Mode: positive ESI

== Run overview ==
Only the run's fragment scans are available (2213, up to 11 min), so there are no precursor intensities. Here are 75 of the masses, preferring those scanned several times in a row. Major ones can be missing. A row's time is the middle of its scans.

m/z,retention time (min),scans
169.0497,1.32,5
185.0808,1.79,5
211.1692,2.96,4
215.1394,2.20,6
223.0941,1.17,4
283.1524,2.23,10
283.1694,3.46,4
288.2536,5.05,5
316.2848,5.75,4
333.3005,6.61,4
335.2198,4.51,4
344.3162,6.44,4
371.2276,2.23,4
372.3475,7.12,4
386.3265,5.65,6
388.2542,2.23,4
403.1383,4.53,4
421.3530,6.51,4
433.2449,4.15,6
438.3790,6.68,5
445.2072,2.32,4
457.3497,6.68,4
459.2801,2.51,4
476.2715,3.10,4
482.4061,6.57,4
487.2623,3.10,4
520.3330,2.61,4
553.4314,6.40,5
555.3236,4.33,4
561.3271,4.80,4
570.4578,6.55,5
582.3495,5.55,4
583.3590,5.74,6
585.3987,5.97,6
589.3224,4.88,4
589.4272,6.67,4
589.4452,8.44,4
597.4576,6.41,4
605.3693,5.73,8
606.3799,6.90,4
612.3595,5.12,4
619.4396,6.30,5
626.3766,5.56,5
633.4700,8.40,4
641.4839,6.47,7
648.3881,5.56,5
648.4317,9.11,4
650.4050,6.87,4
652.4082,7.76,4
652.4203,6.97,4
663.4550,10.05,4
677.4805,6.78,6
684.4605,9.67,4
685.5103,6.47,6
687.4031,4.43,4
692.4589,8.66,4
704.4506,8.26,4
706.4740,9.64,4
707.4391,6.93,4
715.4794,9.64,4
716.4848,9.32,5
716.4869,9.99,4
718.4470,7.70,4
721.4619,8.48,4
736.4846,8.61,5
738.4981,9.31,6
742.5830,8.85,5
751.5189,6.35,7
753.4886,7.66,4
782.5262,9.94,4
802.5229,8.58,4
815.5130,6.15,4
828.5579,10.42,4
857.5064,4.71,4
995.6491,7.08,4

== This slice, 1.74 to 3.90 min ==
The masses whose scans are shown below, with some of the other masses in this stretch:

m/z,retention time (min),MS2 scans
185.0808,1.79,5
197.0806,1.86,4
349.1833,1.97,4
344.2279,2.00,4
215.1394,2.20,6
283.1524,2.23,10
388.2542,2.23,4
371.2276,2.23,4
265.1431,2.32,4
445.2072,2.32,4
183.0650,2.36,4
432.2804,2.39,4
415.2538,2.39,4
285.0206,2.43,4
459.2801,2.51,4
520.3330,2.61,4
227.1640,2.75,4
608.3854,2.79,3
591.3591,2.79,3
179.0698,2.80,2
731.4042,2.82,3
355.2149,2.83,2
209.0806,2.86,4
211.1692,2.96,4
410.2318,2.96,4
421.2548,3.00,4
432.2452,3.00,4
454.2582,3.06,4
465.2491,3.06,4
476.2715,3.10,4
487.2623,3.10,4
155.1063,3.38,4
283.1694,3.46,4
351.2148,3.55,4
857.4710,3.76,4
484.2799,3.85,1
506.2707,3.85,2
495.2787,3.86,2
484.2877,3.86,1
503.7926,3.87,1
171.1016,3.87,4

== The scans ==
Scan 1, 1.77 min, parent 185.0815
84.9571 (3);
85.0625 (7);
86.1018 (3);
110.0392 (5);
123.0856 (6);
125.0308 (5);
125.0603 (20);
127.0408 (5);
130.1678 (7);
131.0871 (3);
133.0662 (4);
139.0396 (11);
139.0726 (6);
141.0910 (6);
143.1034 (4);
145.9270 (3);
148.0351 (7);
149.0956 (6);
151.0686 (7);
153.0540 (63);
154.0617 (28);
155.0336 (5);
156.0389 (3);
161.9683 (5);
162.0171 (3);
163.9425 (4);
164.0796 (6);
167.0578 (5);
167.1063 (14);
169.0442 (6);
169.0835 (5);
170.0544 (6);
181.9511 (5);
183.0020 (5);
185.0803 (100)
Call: Composition C9H13O4+; not identified further. May be an in-source fragment. (p = 0.97).
Peak assignments:
  185.0803 C9H13O4+ precursor
  155.0336 C7H7O4+
  154.0617 C8H10O3+•
  153.0540 C8H9O3+
  141.0910 C8H13O2+
  139.0396 C7H7O3+
  125.0603 C7H9O2+

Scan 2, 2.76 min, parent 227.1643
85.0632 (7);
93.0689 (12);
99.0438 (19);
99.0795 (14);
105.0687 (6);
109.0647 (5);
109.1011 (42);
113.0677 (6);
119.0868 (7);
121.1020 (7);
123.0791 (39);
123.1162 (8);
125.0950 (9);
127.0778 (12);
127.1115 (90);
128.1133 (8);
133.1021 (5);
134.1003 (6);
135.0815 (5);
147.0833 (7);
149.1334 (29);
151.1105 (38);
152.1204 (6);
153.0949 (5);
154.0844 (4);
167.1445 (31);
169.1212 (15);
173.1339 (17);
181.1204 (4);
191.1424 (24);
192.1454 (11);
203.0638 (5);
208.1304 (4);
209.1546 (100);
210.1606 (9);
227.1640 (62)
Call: Composition C13H23O3+; not identified further. This scan alone may not settle the call.

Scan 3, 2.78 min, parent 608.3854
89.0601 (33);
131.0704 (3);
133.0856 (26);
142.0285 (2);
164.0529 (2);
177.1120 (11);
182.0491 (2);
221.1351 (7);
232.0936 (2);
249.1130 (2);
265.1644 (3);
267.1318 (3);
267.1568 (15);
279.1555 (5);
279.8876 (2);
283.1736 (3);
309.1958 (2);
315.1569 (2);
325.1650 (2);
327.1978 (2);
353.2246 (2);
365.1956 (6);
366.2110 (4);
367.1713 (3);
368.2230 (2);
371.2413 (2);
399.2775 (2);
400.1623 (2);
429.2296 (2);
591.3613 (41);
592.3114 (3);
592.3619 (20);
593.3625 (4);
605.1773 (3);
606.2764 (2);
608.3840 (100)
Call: Composition C26H58NO14+; not identified further.

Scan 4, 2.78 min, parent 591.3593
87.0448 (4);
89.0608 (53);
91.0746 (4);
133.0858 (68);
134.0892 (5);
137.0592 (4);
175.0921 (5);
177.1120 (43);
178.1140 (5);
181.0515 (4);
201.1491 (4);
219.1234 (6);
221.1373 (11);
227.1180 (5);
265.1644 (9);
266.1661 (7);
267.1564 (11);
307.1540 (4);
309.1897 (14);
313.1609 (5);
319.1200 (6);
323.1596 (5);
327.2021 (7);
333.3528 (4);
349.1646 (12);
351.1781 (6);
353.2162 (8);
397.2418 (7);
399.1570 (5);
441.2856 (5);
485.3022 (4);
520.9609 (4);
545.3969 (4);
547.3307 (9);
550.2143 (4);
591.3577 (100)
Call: Likely HO-PEG13-OH, OCCOCCOCCOCCOCCOCCOCCOCCOCCOCCOCCOCCOCCO (C26H54O14, [M+H]+). (p = 0.87). Likely class: Organooxygen compounds.
Peak assignments:
  591.3577 C26H55O14+ precursor
  547.3307 C24H51O13+
  441.2856 C24H41O7+
  397.2418 C18H37O9+ from *CCOCCOCCOCCOCCOCCOCCOCCOCCO
  353.2162 C16H33O8+ from *CCOCCOCCOCCOCCOCCOCCOCCO
  327.2021 C14H31O8+ from *OCCOCCOCCOCCOCCOCCOCCO
  309.1897 C14H29O7+ from *CCOCCOCCOCCOCCOCCOCCO
  307.1540 C17H23O5+
  265.1644 C12H25O6+ from *CCOCCOCCOCCOCCOCCO
  221.1373 C10H21O5+ from *CCOCCOCCOCCOCCO
  201.1491 C11H21O3+
  177.1120 C8H17O4+ from *CCOCCOCCOCCO
  137.0592 C8H9O2+
  133.0858 C6H13O3+ from *CCOCCOCCO
  91.0746 C4H11O2+ from *CCOCCO
  87.0448 C4H7O2+
Candidates for C26H54O14 [M+H]+, with the chance of each:
  HO-PEG13-OH, OCCOCCOCCOCCOCCOCCOCCOCCOCCOCCOCCOCCOCCO, p=87%
  none of these, p=13%

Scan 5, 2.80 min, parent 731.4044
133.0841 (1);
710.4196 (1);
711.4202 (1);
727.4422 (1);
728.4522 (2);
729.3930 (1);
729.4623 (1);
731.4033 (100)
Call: Best ion formula, uncertain: C31H64NaO17+. Another ion of the same compound would help confirm this.

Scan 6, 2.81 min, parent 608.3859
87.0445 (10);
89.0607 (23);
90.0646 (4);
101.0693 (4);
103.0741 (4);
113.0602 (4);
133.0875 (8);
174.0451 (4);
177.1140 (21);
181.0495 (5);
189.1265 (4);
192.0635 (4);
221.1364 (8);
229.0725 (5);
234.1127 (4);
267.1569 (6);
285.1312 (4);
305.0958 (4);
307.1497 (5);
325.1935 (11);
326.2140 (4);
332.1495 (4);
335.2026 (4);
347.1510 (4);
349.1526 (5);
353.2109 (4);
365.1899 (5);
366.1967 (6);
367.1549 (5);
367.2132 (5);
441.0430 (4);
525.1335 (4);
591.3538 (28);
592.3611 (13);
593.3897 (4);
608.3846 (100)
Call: Elutes with scan 4, and the two masses fit one molecule, C26H54O14, as [M+H]+ there and [M+NH4]+ here. So this ion is probably C26H58NO14+.

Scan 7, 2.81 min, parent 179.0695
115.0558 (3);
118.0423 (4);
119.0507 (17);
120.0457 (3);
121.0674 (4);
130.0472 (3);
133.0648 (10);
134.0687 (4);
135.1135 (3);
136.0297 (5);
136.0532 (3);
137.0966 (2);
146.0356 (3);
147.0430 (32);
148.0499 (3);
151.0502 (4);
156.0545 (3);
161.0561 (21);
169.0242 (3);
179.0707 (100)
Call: Composition C10H11O3+; not identified further. This scan alone may not settle the call.

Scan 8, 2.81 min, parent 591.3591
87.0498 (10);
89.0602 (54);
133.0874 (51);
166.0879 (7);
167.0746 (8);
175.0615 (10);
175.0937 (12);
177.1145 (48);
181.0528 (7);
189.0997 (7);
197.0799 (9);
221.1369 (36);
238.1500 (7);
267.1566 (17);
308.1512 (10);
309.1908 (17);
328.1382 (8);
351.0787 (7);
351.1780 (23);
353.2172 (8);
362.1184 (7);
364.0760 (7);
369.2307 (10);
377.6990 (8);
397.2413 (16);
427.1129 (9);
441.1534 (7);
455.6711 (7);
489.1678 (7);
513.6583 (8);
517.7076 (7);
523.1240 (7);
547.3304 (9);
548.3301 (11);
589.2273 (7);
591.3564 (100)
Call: Likely HO-PEG13-OH, OCCOCCOCCOCCOCCOCCOCCOCCOCCOCCOCCOCCOCCO (C26H54O14, [M+H]+).

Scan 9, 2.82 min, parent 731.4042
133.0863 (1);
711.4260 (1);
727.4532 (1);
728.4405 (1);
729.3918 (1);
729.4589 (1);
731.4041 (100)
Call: Best ion formula, uncertain: C31H64NaO17+. Another ion of the same compound would help confirm this.

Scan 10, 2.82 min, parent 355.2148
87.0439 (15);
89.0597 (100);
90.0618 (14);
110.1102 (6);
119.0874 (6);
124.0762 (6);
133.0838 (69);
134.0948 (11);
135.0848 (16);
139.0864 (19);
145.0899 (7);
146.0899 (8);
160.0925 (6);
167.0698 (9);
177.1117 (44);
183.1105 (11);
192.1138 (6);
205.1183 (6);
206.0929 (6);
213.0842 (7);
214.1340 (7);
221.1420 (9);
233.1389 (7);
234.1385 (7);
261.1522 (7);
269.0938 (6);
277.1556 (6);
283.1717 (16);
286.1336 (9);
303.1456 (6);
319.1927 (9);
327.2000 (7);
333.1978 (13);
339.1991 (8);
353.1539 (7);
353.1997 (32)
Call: Best ion formula, uncertain: C16H35O6S+.

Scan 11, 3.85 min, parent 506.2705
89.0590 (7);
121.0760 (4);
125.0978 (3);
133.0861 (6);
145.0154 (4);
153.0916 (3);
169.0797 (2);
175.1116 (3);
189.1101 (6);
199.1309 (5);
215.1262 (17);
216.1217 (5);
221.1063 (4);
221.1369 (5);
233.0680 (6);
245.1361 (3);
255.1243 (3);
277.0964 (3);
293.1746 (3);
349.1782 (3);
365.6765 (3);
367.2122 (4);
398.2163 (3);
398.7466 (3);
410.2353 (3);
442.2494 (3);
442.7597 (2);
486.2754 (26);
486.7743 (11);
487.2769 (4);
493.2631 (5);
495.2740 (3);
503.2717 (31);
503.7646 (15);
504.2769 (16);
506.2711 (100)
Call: Best ion formula, uncertain: C25H41NNaO8+. Another ion of the same compound would help confirm this.

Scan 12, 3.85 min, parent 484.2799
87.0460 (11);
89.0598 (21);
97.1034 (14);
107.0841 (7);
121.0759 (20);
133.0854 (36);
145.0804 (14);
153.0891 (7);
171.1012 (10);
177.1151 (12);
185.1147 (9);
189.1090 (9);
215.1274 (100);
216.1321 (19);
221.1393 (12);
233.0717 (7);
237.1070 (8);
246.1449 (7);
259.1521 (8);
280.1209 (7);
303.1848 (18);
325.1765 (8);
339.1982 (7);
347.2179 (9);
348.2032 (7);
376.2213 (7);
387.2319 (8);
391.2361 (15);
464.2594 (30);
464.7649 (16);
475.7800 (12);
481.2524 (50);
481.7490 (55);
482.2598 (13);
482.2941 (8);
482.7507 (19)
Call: Fragments with one fitting formula: 171.1012 C9H15O3+, 121.0759 C7H9N2+, 89.0598 C4H9O2+. Commonly read as 89.0598 (polyethylene glycol unit), though other structures fit. Formula: undetermined. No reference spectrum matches.

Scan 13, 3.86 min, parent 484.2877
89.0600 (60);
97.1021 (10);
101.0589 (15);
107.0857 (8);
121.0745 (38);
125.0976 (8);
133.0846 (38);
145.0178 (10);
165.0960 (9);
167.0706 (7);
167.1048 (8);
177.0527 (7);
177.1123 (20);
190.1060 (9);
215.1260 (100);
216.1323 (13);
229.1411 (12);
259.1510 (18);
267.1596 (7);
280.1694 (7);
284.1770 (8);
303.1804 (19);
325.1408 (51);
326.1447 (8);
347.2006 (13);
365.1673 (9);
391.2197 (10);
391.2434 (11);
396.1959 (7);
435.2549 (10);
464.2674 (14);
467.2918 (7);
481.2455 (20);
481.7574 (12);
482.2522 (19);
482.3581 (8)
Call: Best ion formula, uncertain: C25H42NO8+. This scan alone may not settle the call.

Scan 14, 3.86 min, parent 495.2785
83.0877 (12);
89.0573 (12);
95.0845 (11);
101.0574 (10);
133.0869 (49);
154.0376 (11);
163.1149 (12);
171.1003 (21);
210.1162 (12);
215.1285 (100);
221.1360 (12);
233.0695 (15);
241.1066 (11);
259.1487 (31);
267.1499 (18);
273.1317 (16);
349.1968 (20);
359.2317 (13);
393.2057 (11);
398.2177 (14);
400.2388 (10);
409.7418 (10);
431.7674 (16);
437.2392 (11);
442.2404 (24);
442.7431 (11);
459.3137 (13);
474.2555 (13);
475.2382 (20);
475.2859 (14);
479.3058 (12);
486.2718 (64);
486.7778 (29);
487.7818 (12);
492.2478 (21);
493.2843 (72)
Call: Best ion formula, uncertain: C23H43O11+. This scan alone may not settle the call. Some main peaks are unassigned, so the spectrum may be mixed.

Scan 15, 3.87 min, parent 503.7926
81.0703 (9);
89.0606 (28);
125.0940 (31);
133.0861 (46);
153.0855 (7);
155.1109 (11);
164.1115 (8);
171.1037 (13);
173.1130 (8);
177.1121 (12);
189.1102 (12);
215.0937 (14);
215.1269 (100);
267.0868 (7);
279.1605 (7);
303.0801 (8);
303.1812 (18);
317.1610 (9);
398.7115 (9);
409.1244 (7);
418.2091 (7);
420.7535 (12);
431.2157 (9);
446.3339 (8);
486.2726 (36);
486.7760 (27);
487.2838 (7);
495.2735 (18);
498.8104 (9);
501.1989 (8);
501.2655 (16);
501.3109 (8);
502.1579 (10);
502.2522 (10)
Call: Fragments with one fitting formula: 133.0861 C6H13O3+, 81.0703 C6H9+. Commonly read as 133.0861 (polyethylene glycol unit), though other structures fit. Formula: undetermined. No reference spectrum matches.

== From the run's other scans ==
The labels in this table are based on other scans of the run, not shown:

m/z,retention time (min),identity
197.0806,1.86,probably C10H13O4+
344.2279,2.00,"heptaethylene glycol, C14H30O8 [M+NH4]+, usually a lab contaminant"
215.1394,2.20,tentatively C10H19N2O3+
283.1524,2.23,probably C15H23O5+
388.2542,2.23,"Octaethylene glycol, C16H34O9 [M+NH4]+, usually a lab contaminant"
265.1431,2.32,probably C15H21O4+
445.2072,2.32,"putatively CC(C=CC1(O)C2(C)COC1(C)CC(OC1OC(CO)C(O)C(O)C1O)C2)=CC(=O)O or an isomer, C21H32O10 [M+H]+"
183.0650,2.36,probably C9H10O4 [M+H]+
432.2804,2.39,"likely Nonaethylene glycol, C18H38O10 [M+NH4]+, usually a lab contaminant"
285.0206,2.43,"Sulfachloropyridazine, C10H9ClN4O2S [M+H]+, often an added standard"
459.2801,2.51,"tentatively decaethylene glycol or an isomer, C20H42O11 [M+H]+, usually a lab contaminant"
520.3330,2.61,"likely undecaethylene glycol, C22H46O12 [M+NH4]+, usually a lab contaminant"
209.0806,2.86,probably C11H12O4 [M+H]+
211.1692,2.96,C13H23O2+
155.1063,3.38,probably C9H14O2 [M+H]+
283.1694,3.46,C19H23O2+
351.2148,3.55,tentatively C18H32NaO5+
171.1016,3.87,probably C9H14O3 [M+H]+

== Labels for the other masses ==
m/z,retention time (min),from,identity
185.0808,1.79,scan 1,C9H13O4+
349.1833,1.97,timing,"probably [M+Na]+ of the molecule that gives 344.2279 (heptaethylene glycol), usually a lab contaminant"
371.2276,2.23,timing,"probably [M+H]+ of the molecule that gives 388.2542 (Octaethylene glycol), usually a lab contaminant"
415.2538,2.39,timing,"probably [M+H]+ of the molecule that gives 432.2804 (likely Nonaethylene glycol), usually a lab contaminant"
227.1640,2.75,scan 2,probably C13H23O3+
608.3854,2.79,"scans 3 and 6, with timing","probably [M+NH4]+ of the molecule that gives 591.3591 (likely HO-PEG13-OH), usually a lab contaminant"
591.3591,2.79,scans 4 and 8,"likely HO-PEG13-OH, C26H54O14 [M+H]+, usually a lab contaminant"
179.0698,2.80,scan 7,probably C10H11O3+
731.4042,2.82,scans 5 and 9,"tentatively C31H64NaO17+, in a PEG-type series, so probably a contaminant"
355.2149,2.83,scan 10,"tentatively C16H35O6S+, in a PEG-type series, so probably a contaminant"
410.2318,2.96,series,"probably a PEG-type polymer or detergent, one of a series 44.026 Da apart in neutral mass"
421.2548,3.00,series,"probably a PEG-type polymer or detergent, one of a series 44.026 Da apart in neutral mass"
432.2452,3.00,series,"probably a PEG-type polymer or detergent, one of a series 44.026 Da apart in neutral mass"
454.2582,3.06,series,"probably a PEG-type polymer or detergent, one of a series 44.026 Da apart in neutral mass"
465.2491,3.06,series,"probably a PEG-type polymer or detergent, one of a series 44.026 Da apart in neutral mass"
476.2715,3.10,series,"probably a PEG-type polymer or detergent, one of a series 44.026 Da apart in neutral mass"
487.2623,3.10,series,"probably a PEG-type polymer or detergent, one of a series 44.026 Da apart in neutral mass"
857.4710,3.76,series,"probably a PEG-type polymer or detergent, one of a series 44.026 Da apart in neutral mass"
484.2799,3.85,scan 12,unlabelled
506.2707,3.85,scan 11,"tentatively C25H41NNaO8+, in a PEG-type series, so probably a contaminant"
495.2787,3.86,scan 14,"tentatively C23H43O11+ (the spectrum may be mixed), in a PEG-type series, so probably a contaminant"
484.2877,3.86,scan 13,tentatively C25H42NO8+
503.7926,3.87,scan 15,unlabelled

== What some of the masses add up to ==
- At 2.00 min, 2 masses probably come from one molecule, heptaethylene glycol (C14H30O8), usually a lab contaminant: 344.2279 [M+NH4]+ and 349.1833 [M+Na]+.
- At 2.23 min, 2 masses probably come from one molecule, Octaethylene glycol (C16H34O9), usually a lab contaminant: 388.2542 [M+NH4]+ and 371.2276 [M+H]+.
- At 2.39 min, 2 masses probably come from one molecule, likely Nonaethylene glycol (C18H38O10), usually a lab contaminant: 432.2804 [M+NH4]+ and 415.2538 [M+H]+.
- At 2.79 min, 2 masses probably come from one molecule, likely HO-PEG13-OH (C26H54O14), usually a lab contaminant: 591.3591 [M+H]+ and 608.3854 [M+NH4]+.